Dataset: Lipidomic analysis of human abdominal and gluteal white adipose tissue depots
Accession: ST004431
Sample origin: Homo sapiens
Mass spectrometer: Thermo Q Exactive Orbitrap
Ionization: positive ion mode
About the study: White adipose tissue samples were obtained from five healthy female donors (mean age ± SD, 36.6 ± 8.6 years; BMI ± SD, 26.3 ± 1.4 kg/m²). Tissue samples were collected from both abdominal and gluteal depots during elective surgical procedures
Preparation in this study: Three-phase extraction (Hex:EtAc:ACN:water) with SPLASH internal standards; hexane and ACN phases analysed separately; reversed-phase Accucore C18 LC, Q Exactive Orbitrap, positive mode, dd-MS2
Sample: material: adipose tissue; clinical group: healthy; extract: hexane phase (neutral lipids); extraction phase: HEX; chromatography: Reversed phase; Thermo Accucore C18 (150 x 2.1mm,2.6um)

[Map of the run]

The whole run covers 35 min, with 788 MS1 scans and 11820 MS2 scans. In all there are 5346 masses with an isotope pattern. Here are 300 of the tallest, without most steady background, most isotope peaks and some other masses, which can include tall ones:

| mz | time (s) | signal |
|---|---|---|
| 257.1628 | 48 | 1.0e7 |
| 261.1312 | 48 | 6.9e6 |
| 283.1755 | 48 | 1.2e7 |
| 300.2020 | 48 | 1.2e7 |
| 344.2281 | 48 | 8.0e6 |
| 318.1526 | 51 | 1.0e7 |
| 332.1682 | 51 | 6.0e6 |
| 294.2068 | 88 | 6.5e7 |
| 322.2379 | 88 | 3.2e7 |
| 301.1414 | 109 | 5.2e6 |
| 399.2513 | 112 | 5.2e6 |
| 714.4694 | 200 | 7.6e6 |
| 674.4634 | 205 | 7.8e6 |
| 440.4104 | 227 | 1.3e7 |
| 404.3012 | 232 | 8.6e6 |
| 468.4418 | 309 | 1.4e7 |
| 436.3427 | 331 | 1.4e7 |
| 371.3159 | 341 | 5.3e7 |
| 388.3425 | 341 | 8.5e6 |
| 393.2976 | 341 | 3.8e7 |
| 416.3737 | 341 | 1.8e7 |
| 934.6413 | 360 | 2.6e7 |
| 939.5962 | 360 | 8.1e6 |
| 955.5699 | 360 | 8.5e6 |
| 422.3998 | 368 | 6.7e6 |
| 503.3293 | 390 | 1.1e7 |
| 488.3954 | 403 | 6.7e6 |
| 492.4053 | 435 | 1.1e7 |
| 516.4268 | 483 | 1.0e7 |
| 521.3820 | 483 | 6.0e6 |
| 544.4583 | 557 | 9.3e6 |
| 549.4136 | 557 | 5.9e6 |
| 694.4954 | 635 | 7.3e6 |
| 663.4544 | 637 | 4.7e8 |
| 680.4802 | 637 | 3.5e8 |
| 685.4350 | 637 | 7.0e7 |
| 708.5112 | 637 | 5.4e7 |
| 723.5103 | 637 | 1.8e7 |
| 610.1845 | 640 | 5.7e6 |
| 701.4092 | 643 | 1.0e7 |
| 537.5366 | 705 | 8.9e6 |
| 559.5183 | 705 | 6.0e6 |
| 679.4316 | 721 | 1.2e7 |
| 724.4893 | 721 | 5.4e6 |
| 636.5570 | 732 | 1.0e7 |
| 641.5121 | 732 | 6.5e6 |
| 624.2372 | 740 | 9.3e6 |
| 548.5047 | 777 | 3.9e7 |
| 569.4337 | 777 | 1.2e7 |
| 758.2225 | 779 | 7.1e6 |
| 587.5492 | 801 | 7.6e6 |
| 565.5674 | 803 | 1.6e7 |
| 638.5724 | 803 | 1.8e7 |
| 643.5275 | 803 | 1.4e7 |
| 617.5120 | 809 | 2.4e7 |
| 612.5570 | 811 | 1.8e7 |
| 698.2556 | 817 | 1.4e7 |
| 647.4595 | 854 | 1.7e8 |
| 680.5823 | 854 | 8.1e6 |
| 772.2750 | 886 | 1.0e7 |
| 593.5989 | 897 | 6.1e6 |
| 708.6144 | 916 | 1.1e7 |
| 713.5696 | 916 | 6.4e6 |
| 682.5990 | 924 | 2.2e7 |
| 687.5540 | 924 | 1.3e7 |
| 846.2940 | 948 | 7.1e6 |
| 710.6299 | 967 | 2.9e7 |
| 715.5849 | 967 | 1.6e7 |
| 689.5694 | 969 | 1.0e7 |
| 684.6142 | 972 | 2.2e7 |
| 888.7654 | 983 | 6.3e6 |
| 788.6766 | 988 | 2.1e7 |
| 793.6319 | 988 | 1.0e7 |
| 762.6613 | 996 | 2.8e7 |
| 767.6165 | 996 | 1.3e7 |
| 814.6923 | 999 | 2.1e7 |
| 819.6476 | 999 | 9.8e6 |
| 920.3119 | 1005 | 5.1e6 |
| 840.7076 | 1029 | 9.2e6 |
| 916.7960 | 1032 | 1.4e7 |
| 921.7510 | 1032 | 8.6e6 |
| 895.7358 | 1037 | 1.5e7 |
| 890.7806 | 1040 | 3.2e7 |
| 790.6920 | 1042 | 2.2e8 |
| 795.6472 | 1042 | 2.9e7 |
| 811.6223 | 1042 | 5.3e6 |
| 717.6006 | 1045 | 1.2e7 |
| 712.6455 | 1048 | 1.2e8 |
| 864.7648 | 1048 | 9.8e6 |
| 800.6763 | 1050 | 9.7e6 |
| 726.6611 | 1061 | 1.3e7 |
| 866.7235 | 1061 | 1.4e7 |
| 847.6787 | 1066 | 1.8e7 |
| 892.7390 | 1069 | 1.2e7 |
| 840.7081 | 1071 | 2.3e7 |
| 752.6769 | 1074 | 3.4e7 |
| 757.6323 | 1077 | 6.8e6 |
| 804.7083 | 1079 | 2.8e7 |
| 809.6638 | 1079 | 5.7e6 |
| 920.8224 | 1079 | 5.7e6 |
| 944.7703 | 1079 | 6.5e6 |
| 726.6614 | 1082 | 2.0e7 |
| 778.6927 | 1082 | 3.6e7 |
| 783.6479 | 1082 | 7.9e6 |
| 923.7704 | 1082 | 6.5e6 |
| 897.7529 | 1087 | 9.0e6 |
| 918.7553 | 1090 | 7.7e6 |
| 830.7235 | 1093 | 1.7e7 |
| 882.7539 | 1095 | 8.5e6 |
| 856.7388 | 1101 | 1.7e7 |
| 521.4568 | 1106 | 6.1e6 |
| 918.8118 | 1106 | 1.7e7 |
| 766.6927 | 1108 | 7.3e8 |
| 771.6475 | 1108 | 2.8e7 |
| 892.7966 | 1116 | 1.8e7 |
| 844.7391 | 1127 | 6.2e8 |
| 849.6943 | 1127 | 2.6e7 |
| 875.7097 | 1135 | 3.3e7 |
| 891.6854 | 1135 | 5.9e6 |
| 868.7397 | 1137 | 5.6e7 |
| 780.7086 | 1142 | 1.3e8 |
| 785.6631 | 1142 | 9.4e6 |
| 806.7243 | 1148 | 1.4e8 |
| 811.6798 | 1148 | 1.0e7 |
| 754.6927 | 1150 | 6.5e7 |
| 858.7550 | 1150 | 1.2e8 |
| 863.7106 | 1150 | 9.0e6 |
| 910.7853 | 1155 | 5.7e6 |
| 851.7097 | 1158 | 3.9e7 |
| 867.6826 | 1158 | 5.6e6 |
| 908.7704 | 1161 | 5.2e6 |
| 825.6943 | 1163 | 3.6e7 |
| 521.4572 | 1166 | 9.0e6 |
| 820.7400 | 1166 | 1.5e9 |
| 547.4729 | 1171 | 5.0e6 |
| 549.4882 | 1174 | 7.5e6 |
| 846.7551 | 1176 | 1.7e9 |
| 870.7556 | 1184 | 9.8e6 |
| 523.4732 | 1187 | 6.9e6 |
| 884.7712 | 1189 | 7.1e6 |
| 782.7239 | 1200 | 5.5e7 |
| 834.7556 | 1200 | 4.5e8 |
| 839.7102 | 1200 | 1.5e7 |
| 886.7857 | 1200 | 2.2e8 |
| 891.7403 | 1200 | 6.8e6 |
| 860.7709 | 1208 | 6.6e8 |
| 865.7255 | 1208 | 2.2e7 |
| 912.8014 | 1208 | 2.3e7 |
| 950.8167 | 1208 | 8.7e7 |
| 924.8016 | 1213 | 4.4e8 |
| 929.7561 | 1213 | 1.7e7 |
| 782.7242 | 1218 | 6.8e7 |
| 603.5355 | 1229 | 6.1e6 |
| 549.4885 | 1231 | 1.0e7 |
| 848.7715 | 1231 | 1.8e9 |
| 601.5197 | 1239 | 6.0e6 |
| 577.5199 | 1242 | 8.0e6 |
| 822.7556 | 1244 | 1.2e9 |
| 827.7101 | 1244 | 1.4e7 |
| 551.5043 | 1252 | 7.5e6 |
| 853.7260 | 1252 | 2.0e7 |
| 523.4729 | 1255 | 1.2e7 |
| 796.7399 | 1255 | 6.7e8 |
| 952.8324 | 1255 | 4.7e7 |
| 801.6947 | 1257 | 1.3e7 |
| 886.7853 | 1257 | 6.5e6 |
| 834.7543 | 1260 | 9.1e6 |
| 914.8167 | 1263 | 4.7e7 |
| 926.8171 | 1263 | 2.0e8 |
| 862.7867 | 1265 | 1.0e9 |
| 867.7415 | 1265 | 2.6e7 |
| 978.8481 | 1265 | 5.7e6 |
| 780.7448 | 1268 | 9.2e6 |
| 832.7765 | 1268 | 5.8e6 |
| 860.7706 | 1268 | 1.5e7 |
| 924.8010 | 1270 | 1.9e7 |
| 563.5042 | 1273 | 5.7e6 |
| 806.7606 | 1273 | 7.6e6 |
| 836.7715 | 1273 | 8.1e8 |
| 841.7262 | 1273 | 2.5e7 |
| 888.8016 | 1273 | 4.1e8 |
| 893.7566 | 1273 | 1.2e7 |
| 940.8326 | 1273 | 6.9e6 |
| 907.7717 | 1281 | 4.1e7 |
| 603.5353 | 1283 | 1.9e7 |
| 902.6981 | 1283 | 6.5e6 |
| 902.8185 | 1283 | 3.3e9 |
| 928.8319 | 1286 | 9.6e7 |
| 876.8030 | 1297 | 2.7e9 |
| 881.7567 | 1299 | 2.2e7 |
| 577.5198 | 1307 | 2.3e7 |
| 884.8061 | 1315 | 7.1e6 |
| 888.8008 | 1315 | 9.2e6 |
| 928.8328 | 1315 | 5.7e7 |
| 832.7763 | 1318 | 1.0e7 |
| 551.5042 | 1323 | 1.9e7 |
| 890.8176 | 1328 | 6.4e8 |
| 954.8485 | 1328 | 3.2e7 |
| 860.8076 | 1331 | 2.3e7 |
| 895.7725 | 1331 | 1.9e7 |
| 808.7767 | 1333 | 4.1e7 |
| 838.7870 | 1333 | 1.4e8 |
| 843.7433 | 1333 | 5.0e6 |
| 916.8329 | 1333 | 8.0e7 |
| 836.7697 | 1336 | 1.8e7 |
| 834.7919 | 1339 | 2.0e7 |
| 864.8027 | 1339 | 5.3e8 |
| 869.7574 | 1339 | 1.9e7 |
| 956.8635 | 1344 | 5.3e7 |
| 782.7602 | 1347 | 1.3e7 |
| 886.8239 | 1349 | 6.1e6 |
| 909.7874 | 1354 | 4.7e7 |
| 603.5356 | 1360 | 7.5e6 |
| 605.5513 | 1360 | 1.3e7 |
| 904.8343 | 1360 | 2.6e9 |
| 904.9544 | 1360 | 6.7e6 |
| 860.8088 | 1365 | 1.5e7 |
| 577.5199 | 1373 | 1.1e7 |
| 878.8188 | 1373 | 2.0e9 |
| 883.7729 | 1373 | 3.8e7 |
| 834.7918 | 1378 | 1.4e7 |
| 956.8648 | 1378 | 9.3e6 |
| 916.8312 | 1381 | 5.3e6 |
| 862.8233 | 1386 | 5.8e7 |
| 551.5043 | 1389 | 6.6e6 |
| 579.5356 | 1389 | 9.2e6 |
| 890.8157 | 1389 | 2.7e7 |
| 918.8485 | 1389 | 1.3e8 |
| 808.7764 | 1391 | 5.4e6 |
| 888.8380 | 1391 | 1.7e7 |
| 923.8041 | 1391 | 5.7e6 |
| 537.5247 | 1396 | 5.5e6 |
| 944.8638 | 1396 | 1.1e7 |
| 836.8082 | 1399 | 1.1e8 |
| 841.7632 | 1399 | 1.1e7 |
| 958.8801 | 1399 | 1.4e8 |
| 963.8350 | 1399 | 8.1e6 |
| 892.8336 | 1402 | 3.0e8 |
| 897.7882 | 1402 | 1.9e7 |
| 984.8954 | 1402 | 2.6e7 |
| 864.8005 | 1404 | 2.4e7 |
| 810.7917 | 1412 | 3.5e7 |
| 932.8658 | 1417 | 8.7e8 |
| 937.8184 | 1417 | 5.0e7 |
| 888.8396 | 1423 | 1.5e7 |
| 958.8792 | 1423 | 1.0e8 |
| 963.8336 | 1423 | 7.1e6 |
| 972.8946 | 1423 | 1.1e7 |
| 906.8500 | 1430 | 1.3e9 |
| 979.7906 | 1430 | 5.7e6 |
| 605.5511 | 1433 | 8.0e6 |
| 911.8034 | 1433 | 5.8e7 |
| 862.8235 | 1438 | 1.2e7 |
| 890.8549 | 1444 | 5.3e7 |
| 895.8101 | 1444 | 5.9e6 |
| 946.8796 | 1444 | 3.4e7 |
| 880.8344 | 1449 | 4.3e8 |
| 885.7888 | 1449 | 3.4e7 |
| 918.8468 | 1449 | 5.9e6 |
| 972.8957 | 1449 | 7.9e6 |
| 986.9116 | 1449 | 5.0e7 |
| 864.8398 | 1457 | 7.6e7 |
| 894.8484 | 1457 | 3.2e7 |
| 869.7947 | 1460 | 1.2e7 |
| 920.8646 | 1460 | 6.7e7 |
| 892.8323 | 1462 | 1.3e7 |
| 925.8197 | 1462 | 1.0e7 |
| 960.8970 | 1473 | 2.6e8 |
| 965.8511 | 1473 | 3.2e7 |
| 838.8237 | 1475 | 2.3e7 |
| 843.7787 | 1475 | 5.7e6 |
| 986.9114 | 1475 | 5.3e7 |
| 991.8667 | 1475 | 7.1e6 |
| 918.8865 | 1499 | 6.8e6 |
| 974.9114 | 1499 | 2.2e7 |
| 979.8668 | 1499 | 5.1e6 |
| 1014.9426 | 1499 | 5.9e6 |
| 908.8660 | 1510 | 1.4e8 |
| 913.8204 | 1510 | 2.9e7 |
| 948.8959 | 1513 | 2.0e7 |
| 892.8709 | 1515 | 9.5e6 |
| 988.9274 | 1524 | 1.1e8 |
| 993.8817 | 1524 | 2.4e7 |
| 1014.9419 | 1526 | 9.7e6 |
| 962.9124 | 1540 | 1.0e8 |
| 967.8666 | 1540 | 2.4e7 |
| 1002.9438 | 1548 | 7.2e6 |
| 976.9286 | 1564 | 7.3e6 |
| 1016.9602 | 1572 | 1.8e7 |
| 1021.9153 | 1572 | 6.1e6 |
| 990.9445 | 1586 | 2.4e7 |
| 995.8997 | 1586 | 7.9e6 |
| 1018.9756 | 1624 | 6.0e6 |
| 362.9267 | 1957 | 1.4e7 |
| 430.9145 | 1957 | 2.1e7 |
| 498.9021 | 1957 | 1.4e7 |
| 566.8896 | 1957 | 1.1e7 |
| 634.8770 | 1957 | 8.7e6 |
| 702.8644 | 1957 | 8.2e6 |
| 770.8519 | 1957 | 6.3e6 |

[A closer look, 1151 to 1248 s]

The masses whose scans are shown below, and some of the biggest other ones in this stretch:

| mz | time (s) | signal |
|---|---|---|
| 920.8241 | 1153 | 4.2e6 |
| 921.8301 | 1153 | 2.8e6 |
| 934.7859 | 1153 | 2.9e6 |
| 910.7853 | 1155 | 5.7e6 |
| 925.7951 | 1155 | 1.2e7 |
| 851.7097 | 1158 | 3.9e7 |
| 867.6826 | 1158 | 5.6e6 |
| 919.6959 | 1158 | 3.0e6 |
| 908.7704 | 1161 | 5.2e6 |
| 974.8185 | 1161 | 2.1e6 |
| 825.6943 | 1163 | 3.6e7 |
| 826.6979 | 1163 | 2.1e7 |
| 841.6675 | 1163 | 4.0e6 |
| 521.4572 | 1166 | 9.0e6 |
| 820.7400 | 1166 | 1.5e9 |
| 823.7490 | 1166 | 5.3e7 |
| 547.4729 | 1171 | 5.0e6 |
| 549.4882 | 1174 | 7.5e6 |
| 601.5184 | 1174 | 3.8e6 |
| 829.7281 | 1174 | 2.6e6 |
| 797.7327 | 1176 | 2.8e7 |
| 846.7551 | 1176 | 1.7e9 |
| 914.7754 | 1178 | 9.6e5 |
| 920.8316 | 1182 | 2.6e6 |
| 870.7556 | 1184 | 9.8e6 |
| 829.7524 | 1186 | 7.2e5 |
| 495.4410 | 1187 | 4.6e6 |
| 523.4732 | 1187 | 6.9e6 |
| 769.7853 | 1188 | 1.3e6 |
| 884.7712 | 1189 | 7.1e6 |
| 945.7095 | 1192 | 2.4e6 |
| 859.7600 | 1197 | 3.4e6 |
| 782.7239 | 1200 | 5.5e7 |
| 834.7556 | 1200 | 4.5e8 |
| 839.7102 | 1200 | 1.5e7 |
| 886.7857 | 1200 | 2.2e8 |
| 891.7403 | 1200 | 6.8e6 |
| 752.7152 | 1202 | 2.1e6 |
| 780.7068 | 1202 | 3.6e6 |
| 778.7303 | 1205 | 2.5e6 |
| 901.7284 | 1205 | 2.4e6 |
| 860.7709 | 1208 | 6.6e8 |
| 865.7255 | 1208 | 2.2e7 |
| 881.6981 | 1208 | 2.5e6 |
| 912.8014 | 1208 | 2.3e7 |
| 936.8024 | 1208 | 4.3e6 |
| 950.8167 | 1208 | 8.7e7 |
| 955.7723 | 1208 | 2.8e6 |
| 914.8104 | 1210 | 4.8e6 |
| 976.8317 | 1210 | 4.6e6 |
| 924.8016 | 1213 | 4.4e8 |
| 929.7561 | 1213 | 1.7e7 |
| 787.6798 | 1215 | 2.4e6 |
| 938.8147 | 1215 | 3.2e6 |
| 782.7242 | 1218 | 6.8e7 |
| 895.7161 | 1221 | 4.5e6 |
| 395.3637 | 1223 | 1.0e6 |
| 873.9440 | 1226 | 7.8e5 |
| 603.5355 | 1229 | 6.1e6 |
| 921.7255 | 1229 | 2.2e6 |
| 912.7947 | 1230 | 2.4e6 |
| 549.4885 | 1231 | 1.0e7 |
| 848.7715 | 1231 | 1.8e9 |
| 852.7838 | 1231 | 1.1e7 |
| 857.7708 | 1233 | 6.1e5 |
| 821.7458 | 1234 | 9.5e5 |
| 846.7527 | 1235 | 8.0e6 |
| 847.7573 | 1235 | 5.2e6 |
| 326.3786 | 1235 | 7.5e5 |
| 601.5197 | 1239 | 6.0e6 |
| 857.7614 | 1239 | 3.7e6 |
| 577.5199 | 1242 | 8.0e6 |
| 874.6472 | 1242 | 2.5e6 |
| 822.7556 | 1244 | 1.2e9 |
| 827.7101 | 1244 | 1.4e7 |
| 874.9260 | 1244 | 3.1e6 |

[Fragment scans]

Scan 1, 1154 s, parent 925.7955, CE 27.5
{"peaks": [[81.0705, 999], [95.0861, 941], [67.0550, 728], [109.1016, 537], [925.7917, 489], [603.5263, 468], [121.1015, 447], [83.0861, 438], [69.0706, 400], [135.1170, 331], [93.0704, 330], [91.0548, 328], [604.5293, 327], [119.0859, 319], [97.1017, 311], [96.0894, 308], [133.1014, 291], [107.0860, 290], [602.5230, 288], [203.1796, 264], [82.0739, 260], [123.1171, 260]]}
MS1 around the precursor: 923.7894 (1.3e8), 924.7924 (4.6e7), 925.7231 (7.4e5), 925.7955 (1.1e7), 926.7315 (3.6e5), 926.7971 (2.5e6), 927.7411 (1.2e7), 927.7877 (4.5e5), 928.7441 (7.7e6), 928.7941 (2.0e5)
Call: Composition C58H105N2O6+; not identified further. Another ion of the same compound would help confirm this. Estimated probability 0.96.
Annotated peaks:
  925.7917 precursor
  603.5263 C38H69NO4+•
  203.1796 C15H23+
  133.1014 C10H13+
  119.0859 C9H11+
  109.1016 C8H13+
  107.0860 C8H11+
  97.1017 C7H13+
  95.0861 C7H11+
  93.0704 C7H9+
  91.0548 C7H7+
  83.0861 C6H11+
  81.0705 C6H9+
  69.0706 C5H9+
  67.0550 C5H7+

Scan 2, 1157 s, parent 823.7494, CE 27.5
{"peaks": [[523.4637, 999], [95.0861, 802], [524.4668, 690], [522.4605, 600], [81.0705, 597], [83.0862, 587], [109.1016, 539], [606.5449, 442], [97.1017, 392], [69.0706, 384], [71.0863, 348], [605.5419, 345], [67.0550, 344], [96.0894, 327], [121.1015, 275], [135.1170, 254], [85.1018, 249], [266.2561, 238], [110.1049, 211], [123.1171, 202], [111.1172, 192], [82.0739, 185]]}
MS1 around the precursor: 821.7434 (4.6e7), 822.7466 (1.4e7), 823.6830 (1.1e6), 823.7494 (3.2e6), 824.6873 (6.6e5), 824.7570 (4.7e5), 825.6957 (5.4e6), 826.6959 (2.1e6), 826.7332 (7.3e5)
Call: Composition C50H99N2O6+; not identified further. Another ion of the same compound would help confirm this. Estimated probability 0.96.
Annotated peaks:
  605.5419 C38H71NO4+•
  111.1172 C8H15+
  109.1016 C8H13+
  97.1017 C7H13+
  95.0861 C7H11+
  85.1018 C6H13+
  83.0862 C6H11+
  81.0705 C6H9+
  71.0863 C5H11+
  69.0706 C5H9+
  67.0550 C5H7+

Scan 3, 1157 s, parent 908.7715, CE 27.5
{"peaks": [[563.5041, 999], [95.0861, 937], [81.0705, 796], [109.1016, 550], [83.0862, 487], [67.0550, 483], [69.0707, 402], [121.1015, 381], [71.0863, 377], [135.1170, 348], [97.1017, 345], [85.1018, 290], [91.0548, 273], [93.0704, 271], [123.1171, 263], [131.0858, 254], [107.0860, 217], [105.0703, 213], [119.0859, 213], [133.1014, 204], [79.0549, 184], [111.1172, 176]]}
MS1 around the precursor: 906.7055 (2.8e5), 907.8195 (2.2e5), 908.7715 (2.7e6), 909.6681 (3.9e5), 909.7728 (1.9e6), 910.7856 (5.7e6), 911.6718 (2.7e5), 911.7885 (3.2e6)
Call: Best ion formula, uncertain: C58H102NO6+.
Annotated peaks:
  563.5041 C36H67O4+
  133.1014 C10H13+
  131.0858 C10H11+
  119.0859 C9H11+
  111.1172 C8H15+
  109.1016 C8H13+
  107.0860 C8H11+
  105.0703 C8H9+
  97.1017 C7H13+
  95.0861 C7H11+
  93.0704 C7H9+
  91.0548 C7H7+
  85.1018 C6H13+
  83.0862 C6H11+
  81.0705 C6H9+
  79.0549 C6H7+
  71.0863 C5H11+
  69.0707 C5H9+
  67.0550 C5H7+

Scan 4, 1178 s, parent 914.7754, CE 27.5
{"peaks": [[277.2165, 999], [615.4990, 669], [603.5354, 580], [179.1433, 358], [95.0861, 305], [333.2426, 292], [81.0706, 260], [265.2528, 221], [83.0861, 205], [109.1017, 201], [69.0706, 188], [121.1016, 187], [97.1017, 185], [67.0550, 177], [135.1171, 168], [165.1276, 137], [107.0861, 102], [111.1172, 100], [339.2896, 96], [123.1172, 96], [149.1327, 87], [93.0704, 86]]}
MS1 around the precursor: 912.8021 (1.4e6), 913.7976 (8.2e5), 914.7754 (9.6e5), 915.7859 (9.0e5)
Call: Small ions: 111.1172 C8H15+, 109.1017 C8H13+, 107.0861 C8H11+, 97.1017 C7H13+, 95.0861 C7H11+, 93.0704 C7H9+, 83.0861 C6H11+, 81.0706 C6H9+, 69.0706 C5H9+, 67.0550 C5H7+.

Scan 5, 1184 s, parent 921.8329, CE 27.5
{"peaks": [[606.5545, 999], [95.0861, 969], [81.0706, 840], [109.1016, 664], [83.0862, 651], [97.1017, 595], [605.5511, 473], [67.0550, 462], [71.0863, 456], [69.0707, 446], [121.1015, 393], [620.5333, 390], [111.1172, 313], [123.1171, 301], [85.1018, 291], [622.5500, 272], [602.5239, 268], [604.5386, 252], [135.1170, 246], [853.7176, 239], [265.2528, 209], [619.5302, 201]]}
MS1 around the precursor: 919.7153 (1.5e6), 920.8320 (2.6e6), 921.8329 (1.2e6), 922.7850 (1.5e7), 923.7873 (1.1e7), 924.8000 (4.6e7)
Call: Best ion formula, uncertain: C57H110NO7+. The selected precursor is its M+1 isotope peak. Estimated probability 0.86.

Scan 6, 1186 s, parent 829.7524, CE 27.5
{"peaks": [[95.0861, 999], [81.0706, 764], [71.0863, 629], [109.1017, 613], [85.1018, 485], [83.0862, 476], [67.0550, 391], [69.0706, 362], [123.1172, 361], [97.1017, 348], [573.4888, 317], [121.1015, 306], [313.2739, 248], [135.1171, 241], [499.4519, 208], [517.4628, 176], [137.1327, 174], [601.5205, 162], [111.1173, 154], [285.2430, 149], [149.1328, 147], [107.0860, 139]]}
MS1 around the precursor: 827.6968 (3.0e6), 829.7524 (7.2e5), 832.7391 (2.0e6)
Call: Small ions: 137.1327 C10H17+, 111.1173 C8H15+, 109.1017 C8H13+, 107.0860 C8H11+, 97.1017 C7H13+, 95.0861 C7H11+, 85.1018 C6H13+, 83.0862 C6H11+, 81.0706 C6H9+, 71.0863 C5H11+, 69.0706 C5H9+, 67.0550 C5H7+.

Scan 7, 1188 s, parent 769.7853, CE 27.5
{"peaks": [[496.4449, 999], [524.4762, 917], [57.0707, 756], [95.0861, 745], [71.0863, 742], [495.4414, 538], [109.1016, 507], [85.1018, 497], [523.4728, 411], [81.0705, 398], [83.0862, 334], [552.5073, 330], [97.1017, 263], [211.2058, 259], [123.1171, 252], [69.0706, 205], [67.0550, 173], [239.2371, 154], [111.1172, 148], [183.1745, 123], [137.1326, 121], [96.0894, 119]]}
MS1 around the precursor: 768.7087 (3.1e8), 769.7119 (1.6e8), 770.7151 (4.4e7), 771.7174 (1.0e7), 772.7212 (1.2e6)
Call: Small ions: 137.1326 C10H17+, 111.1172 C8H15+, 109.1016 C8H13+, 97.1017 C7H13+, 95.0861 C7H11+, 85.1018 C6H13+, 83.0862 C6H11+, 81.0705 C6H9+, 71.0863 C5H11+, 69.0706 C5H9+, 67.0550 C5H7+, 57.0707 C4H9+. The spectrum may be mixed.

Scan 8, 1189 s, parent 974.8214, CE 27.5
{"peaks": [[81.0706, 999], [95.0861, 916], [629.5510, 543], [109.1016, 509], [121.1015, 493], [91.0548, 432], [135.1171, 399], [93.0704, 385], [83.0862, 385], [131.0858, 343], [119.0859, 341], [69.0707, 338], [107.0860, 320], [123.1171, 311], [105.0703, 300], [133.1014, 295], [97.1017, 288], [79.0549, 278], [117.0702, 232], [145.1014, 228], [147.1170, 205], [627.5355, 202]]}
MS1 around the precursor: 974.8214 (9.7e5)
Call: Best ion formula, uncertain: C63H108NO6+.
Annotated peaks:
  629.5510 C41H73O4+
  627.5355 C41H71O4+
  147.1170 C11H15+
  145.1014 C11H13+
  133.1014 C10H13+
  131.0858 C10H11+
  119.0859 C9H11+
  117.0702 C9H9+
  109.1016 C8H13+
  107.0860 C8H11+
  105.0703 C8H9+
  97.1017 C7H13+
  95.0861 C7H11+
  93.0704 C7H9+
  91.0548 C7H7+
  83.0862 C6H11+
  81.0706 C6H9+
  79.0549 C6H7+
  69.0707 C5H9+

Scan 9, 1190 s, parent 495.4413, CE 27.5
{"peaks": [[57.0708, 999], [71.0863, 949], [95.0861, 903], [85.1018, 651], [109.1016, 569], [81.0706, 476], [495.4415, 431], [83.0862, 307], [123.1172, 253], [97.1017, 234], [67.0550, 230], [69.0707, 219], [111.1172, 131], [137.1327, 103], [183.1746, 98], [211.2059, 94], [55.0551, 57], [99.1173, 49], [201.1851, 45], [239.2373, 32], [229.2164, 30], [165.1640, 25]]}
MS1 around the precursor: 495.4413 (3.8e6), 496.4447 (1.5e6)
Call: Ion C31H59O4+, likely [M+H-H2O]+ of C31H60O5; structure open. Estimated probability 1.00. Likely class: Glycerolipids.
Annotated peaks:
  495.4415 precursor
  211.2059 C14H27O+
  201.1851 C12H25O2+
  183.1746 C12H23O+
  137.1327 C10H17+
  111.1172 C8H15+
  109.1016 C8H13+
  99.1173 C7H15+
  97.1017 C7H13+
  95.0861 C7H11+
  85.1018 C6H13+
  83.0862 C6H11+
  81.0706 C6H9+
  71.0863 C5H11+
  69.0707 C5H9+
  67.0550 C5H7+
  57.0708 C4H9+
  55.0551 C4H7+

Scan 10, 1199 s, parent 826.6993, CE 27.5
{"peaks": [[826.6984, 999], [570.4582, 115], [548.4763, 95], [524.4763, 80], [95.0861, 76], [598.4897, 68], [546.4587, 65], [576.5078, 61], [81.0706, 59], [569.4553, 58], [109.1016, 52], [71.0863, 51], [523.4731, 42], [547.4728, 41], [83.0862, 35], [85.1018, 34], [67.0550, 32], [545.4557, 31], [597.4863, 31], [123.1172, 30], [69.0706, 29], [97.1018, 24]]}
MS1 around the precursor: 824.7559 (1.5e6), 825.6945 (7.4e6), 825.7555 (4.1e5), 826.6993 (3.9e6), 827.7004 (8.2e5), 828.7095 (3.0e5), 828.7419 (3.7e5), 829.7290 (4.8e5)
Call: Composition C51H94NaO6+; not identified further. Estimated probability 0.91. Likely class: Glycerolipids. The selected precursor is its M+1 isotope peak.

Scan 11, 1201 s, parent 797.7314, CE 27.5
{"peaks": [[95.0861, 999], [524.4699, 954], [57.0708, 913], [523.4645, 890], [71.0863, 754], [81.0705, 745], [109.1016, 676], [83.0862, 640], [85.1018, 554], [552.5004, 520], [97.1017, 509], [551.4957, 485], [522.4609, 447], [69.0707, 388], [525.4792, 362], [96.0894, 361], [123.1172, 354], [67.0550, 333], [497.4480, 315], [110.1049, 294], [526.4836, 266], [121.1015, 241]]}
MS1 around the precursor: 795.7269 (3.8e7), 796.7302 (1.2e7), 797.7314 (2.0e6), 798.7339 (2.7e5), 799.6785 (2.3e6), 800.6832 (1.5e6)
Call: Composition C48H97N2O6+; not identified further. Another ion of the same compound would help confirm this. Estimated probability 0.92.
Annotated peaks:
  552.5004 C34H66NO4+
  526.4836 C32H64NO4+
  524.4699 C32H62NO4+
  109.1016 C8H13+
  97.1017 C7H13+
  95.0861 C7H11+
  85.1018 C6H13+
  83.0862 C6H11+
  81.0705 C6H9+
  71.0863 C5H11+
  69.0707 C5H9+
  67.0550 C5H7+
  57.0708 C4H9+

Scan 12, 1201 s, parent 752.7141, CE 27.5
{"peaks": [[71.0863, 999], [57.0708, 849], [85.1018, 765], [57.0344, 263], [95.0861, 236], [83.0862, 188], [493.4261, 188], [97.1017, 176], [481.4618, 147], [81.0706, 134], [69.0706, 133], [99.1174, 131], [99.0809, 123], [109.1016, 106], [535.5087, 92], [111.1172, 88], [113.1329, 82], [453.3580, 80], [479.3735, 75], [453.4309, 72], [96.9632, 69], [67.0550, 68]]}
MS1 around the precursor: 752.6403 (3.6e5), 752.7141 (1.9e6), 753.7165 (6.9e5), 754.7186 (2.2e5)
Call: Best ion formula, uncertain: C47H94NO5+.
Annotated peaks:
  453.4309 C29H57O3+
  113.1329 C8H17+
  111.1172 C8H15+
  109.1016 C8H13+
  99.1174 C7H15+
  99.0809 C6H11O+
  97.1017 C7H13+
  95.0861 C7H11+
  85.1018 C6H13+
  83.0862 C6H11+
  81.0706 C6H9+
  71.0863 C5H11+
  69.0706 C5H9+
  67.0550 C5H7+
  57.0708 C4H9+
  57.0344 C3H5O+

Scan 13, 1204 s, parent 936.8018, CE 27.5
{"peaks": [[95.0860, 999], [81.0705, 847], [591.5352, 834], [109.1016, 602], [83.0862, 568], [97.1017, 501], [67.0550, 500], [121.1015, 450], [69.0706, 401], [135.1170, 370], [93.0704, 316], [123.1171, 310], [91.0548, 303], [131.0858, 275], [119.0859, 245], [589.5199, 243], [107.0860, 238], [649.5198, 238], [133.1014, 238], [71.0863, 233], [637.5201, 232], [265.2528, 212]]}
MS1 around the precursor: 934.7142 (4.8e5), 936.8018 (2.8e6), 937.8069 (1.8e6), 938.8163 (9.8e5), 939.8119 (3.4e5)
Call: Best ion formula, uncertain: C60H106NO6+.
Annotated peaks:
  649.5198 C43H69O4+
  637.5201 C42H69O4+
  591.5352 C38H71O4+
  589.5199 C38H69O4+
  133.1014 C10H13+
  131.0858 C10H11+
  119.0859 C9H11+
  109.1016 C8H13+
  107.0860 C8H11+
  97.1017 C7H13+
  95.0860 C7H11+
  93.0704 C7H9+
  91.0548 C7H7+
  83.0862 C6H11+
  81.0705 C6H9+
  71.0863 C5H11+
  69.0706 C5H9+
  67.0550 C5H7+

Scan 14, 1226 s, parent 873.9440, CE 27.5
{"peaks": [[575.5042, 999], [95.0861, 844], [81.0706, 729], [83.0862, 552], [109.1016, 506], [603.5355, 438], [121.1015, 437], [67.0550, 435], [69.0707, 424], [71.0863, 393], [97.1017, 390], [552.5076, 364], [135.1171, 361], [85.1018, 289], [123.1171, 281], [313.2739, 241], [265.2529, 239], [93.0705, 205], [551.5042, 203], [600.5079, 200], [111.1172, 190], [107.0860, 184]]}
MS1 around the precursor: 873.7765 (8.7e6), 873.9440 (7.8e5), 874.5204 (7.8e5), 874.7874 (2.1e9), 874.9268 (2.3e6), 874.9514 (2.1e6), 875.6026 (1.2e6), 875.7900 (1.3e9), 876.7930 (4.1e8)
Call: Small ions: 111.1172 C8H15+, 109.1016 C8H13+, 107.0860 C8H11+, 97.1017 C7H13+, 95.0861 C7H11+, 93.0705 C7H9+, 85.1018 C6H13+, 83.0862 C6H11+, 81.0706 C6H9+, 71.0863 C5H11+, 69.0707 C5H9+, 67.0550 C5H7+. The spectrum may be mixed.

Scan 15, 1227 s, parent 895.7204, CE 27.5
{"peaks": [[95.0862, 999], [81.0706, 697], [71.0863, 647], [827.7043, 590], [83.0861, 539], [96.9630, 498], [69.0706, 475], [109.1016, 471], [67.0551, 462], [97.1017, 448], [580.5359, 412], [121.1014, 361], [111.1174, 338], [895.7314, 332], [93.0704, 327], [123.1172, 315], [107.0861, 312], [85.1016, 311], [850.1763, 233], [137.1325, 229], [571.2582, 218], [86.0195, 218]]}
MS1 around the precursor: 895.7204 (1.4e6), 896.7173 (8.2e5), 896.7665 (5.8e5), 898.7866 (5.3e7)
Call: Small ions: 137.1325 C10H17+, 111.1174 C8H15+, 109.1016 C8H13+, 107.0861 C8H11+, 97.1017 C7H13+, 95.0862 C7H11+, 93.0704 C7H9+, 85.1016 C6H13+, 83.0861 C6H11+, 81.0706 C6H9+, 71.0863 C5H11+, 69.0706 C5H9+, 67.0551 C5H7+.

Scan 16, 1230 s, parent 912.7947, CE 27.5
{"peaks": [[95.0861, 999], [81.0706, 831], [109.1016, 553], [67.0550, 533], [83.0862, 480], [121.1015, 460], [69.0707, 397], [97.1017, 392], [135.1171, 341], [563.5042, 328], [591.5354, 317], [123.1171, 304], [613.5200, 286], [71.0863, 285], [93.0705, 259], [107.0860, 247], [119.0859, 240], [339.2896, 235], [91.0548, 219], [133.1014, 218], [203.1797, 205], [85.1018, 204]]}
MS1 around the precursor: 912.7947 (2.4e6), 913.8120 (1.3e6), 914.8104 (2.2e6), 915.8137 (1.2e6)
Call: Best ion formula, uncertain: C58H104NO6+.

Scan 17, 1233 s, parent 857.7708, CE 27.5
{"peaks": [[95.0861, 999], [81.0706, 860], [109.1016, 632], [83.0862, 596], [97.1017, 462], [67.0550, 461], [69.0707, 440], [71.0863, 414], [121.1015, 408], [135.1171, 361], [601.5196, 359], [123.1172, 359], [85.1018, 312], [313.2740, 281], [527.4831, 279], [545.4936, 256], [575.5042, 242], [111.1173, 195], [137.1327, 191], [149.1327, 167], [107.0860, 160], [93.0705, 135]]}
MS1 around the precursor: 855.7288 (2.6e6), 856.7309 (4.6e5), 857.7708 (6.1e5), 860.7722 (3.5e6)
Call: Small ions: 137.1327 C10H17+, 111.1173 C8H15+, 109.1016 C8H13+, 107.0860 C8H11+, 97.1017 C7H13+, 95.0861 C7H11+, 93.0705 C7H9+, 85.1018 C6H13+, 83.0862 C6H11+, 81.0706 C6H9+, 71.0863 C5H11+, 69.0707 C5H9+, 67.0550 C5H7+.

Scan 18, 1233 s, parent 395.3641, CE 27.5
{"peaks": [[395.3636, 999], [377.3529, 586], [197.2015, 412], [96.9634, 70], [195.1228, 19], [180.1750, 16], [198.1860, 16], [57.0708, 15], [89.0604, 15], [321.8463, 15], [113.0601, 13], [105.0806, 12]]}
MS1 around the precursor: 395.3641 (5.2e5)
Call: Best ion formula, uncertain: C24H47N2O2+.

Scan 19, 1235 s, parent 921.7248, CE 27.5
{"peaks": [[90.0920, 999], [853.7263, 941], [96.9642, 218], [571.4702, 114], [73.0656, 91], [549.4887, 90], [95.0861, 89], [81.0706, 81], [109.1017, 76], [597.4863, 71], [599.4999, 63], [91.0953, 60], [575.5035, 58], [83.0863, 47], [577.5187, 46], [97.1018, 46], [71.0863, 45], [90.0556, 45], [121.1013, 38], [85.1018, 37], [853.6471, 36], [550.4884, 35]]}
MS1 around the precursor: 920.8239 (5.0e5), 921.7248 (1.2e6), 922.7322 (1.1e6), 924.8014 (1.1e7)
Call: Small ions: 109.1017 C8H13+, 95.0861 C7H11+, 90.0920 C4H12NO+, 81.0706 C6H9+, 73.0656 C4H9O+.

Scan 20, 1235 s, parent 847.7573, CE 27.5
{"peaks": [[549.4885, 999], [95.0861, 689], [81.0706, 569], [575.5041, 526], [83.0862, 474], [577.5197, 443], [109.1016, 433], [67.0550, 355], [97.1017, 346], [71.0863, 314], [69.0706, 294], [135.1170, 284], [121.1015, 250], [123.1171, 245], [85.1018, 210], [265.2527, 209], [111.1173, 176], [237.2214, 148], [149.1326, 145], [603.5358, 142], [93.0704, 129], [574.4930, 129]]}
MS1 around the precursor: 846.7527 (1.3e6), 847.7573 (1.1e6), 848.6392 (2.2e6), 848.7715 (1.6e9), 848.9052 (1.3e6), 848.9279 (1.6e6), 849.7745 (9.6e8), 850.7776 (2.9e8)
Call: Best ion formula, uncertain: C53H100NO6+.

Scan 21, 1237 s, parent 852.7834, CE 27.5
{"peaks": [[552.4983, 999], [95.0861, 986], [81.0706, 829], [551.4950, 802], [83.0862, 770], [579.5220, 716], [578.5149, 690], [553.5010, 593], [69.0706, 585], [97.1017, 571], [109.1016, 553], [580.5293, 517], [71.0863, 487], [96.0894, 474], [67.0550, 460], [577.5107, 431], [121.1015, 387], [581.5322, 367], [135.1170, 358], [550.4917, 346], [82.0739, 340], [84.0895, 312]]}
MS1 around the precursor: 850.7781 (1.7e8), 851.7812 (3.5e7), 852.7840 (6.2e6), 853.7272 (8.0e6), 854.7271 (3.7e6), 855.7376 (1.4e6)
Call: Small ions: 109.1016 C8H13+, 97.1017 C7H13+, 95.0861 C7H11+, 83.0862 C6H11+, 81.0706 C6H9+, 71.0863 C5H11+, 69.0706 C5H9+, 67.0550 C5H7+.

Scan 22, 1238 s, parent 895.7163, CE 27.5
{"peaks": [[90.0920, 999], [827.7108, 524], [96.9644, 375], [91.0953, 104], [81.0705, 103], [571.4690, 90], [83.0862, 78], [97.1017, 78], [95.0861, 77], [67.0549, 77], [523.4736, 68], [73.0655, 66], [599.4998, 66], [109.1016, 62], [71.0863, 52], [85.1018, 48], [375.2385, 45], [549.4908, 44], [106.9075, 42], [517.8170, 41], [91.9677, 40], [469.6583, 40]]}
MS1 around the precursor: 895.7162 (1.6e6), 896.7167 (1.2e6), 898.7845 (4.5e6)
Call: Best ion formula, uncertain: C55H100KO6+. Another ion of the same compound would help confirm this. Much of the strong signal is not assigned to this ion.

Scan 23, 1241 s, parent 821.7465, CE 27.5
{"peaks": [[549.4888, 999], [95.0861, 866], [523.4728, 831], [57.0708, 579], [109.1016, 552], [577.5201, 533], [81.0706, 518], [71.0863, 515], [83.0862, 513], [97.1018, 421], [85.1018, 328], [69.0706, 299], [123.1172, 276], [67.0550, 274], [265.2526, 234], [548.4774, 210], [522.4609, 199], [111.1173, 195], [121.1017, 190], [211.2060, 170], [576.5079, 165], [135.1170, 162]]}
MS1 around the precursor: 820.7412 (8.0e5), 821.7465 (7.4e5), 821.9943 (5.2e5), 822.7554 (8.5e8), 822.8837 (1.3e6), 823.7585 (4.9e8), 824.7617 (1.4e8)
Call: Best ion formula, uncertain: C51H98NO6+.

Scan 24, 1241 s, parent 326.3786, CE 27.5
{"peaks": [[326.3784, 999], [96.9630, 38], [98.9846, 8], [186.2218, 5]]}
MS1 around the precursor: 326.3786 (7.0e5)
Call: Best ion formula, uncertain: C22H48N+.

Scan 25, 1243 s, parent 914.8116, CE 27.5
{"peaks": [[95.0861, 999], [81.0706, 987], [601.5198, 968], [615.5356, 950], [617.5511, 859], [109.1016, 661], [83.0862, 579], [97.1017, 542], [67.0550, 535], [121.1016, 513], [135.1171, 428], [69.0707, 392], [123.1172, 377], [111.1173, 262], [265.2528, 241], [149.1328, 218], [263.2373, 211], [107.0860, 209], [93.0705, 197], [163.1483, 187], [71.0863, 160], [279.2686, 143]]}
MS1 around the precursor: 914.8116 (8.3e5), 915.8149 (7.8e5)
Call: Best ion formula, uncertain: C58H106NO6+.

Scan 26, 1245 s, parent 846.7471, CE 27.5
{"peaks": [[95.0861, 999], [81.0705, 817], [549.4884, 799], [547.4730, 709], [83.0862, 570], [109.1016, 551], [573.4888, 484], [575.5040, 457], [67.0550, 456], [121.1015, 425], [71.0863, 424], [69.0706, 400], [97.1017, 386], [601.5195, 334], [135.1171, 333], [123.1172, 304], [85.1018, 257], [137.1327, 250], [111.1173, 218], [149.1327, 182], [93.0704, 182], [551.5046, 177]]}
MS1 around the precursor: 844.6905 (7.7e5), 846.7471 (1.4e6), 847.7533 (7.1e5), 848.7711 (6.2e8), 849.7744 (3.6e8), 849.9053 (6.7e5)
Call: Small ions: 137.1327 C10H17+, 111.1173 C8H15+, 109.1016 C8H13+, 97.1017 C7H13+, 95.0861 C7H11+, 93.0704 C7H9+, 85.1018 C6H13+, 83.0862 C6H11+, 81.0705 C6H9+, 71.0863 C5H11+, 69.0706 C5H9+, 67.0550 C5H7+.

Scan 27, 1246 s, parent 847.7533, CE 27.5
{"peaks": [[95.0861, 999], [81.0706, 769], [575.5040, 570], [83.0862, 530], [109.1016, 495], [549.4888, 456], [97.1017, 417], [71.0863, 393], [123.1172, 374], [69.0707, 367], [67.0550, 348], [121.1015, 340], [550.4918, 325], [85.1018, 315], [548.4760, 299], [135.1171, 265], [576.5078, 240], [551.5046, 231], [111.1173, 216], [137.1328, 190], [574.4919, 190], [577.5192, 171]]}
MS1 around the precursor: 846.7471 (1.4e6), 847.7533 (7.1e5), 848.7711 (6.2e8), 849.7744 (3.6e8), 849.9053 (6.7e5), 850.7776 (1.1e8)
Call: Small ions: 137.1328 C10H17+, 111.1173 C8H15+, 109.1016 C8H13+, 97.1017 C7H13+, 95.0861 C7H11+, 85.1018 C6H13+, 83.0862 C6H11+, 81.0706 C6H9+, 71.0863 C5H11+, 69.0707 C5H9+, 67.0550 C5H7+.

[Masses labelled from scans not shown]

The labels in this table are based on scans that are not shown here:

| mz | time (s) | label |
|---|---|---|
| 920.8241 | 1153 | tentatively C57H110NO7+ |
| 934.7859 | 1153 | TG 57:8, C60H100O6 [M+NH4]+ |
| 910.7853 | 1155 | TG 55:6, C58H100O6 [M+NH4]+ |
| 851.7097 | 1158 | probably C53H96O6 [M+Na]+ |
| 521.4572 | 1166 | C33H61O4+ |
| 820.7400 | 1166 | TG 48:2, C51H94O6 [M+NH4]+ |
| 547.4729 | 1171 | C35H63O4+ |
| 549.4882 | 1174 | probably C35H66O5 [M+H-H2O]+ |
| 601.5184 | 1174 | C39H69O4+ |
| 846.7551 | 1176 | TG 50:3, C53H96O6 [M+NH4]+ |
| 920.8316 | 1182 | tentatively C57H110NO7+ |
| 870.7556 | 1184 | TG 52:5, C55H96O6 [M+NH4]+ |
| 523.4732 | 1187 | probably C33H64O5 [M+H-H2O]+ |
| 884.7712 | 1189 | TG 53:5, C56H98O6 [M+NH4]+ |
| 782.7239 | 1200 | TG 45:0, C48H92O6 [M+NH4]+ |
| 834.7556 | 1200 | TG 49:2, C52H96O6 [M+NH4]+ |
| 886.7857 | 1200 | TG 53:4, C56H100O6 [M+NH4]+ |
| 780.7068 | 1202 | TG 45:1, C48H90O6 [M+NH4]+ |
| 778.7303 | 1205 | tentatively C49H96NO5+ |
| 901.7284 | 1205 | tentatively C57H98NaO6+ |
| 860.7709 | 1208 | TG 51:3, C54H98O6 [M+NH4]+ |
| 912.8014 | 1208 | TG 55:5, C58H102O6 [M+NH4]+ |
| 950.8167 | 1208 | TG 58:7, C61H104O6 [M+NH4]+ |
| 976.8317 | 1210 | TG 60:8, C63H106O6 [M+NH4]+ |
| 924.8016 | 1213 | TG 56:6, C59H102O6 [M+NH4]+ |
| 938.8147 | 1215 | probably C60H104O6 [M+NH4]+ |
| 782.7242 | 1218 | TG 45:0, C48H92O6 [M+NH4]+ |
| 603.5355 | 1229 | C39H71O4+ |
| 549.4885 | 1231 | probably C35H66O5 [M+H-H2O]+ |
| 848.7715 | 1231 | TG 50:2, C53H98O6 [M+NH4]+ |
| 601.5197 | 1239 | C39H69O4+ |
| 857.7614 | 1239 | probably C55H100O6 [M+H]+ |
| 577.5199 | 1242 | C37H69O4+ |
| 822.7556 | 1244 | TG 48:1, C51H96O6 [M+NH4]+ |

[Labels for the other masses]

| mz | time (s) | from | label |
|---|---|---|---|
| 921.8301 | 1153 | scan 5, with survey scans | probably an isotope peak of 920.8241 |
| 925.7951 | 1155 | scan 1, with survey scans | probably an isotope peak of 922.7858, and not the ion that its scan alone suggests |
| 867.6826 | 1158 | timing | probably [M+K]+ of the molecule that gives 851.7097 (C53H96O6) |
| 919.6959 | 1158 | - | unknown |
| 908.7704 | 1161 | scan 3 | tentatively C58H102NO6+ |
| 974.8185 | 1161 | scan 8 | tentatively C63H108NO6+ |
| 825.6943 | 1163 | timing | probably [M+Na]+ of the molecule that gives 820.7400 (TG 48:2) |
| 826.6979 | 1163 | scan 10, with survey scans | probably an isotope peak of 825.6943 |
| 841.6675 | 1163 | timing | probably [M+K]+ of the molecule that gives 820.7400 (TG 48:2) |
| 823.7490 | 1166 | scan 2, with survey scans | probably an isotope peak of 820.7400, and not the ion that its scan alone suggests |
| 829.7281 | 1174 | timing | probably [M+H]+ of the molecule that gives 846.7551 (TG 50:3) |
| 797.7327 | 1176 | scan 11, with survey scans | probably an isotope peak of 794.7241, and not the ion that its scan alone suggests |
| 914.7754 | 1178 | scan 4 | unknown |
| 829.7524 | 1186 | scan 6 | unknown |
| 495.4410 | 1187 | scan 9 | probably C31H60O5 [M+H-H2O]+ |
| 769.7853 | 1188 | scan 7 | unknown |
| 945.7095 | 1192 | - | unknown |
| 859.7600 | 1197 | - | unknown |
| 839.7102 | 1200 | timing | probably [M+Na]+ of the molecule that gives 834.7556 (TG 49:2) |
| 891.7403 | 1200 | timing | probably [M+Na]+ of the molecule that gives 886.7857 (TG 53:4) |
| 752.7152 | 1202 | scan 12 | tentatively C47H94NO5+ |
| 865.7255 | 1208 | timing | probably [M+Na]+ of the molecule that gives 860.7709 (TG 51:3) |
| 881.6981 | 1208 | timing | probably [M+K]+ of the molecule that gives 860.7709 (TG 51:3) |
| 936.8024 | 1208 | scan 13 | tentatively C60H106NO6+ |
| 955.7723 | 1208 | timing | probably [M+Na]+ of the molecule that gives 950.8167 (TG 58:7) |
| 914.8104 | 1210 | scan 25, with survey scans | probably an isotope peak of 912.8014 |
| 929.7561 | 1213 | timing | probably [M+Na]+ of the molecule that gives 924.8016 (TG 56:6) |
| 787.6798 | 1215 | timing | probably [M+Na]+ of the molecule that gives 782.7242 (TG 45:0) |
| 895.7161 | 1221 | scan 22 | tentatively C55H100KO6+ (the spectrum may be mixed) |
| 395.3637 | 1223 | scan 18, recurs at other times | tentatively C24H47N2O2+ (perhaps background, or a peak's tail) |
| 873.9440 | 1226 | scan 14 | unknown |
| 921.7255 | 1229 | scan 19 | unknown |
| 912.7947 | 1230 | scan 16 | perhaps an isotope peak of C58H104NO6+ |
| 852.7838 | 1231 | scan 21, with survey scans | probably an isotope peak of 848.7715 |
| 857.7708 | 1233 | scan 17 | unknown |
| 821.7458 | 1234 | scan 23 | perhaps an isotope peak of C51H98NO6+ |
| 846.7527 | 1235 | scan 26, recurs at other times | unknown (perhaps background, or a peak's tail) |
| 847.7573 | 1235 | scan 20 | perhaps an isotope peak of C53H100NO6+ |
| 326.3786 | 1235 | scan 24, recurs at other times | tentatively C22H48N+ (perhaps background, or a peak's tail) |
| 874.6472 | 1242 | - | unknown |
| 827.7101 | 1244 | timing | probably [M+Na]+ of the molecule that gives 822.7556 (TG 48:1) |
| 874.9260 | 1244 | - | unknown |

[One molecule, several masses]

- At 1158 s, 2 masses probably come from one molecule, C53H96O6: 851.7097 [M+Na]+ and 867.6826 [M+K]+.
- At 1166 s, 3 masses probably come from one molecule, TG 48:2 (C51H94O6): 820.7400 [M+NH4]+, 825.6943 [M+Na]+ and 841.6675 [M+K]+.
- At 1176 s, 2 masses probably come from one molecule, TG 50:3 (C53H96O6): 846.7551 [M+NH4]+ and 829.7281 [M+H]+.
- At 1200 s, 2 masses probably come from one molecule, TG 49:2 (C52H96O6): 834.7556 [M+NH4]+ and 839.7102 [M+Na]+.
- At 1200 s, 2 masses probably come from one molecule, TG 53:4 (C56H100O6): 886.7857 [M+NH4]+ and 891.7403 [M+Na]+.
- At 1208 s, 3 masses probably come from one molecule, TG 51:3 (C54H98O6): 860.7709 [M+NH4]+, 865.7255 [M+Na]+ and 881.6981 [M+K]+.
- At 1208 s, 2 masses probably come from one molecule, TG 58:7 (C61H104O6): 950.8167 [M+NH4]+ and 955.7723 [M+Na]+.
- At 1213 s, 2 masses probably come from one molecule, TG 56:6 (C59H102O6): 924.8016 [M+NH4]+ and 929.7561 [M+Na]+.
- At 1218 s, 2 masses probably come from one molecule, TG 45:0 (C48H92O6): 782.7242 [M+NH4]+ and 787.6798 [M+Na]+.
- At 1244 s, 2 masses probably come from one molecule, TG 48:1 (C51H96O6): 822.7556 [M+NH4]+ and 827.7101 [M+Na]+.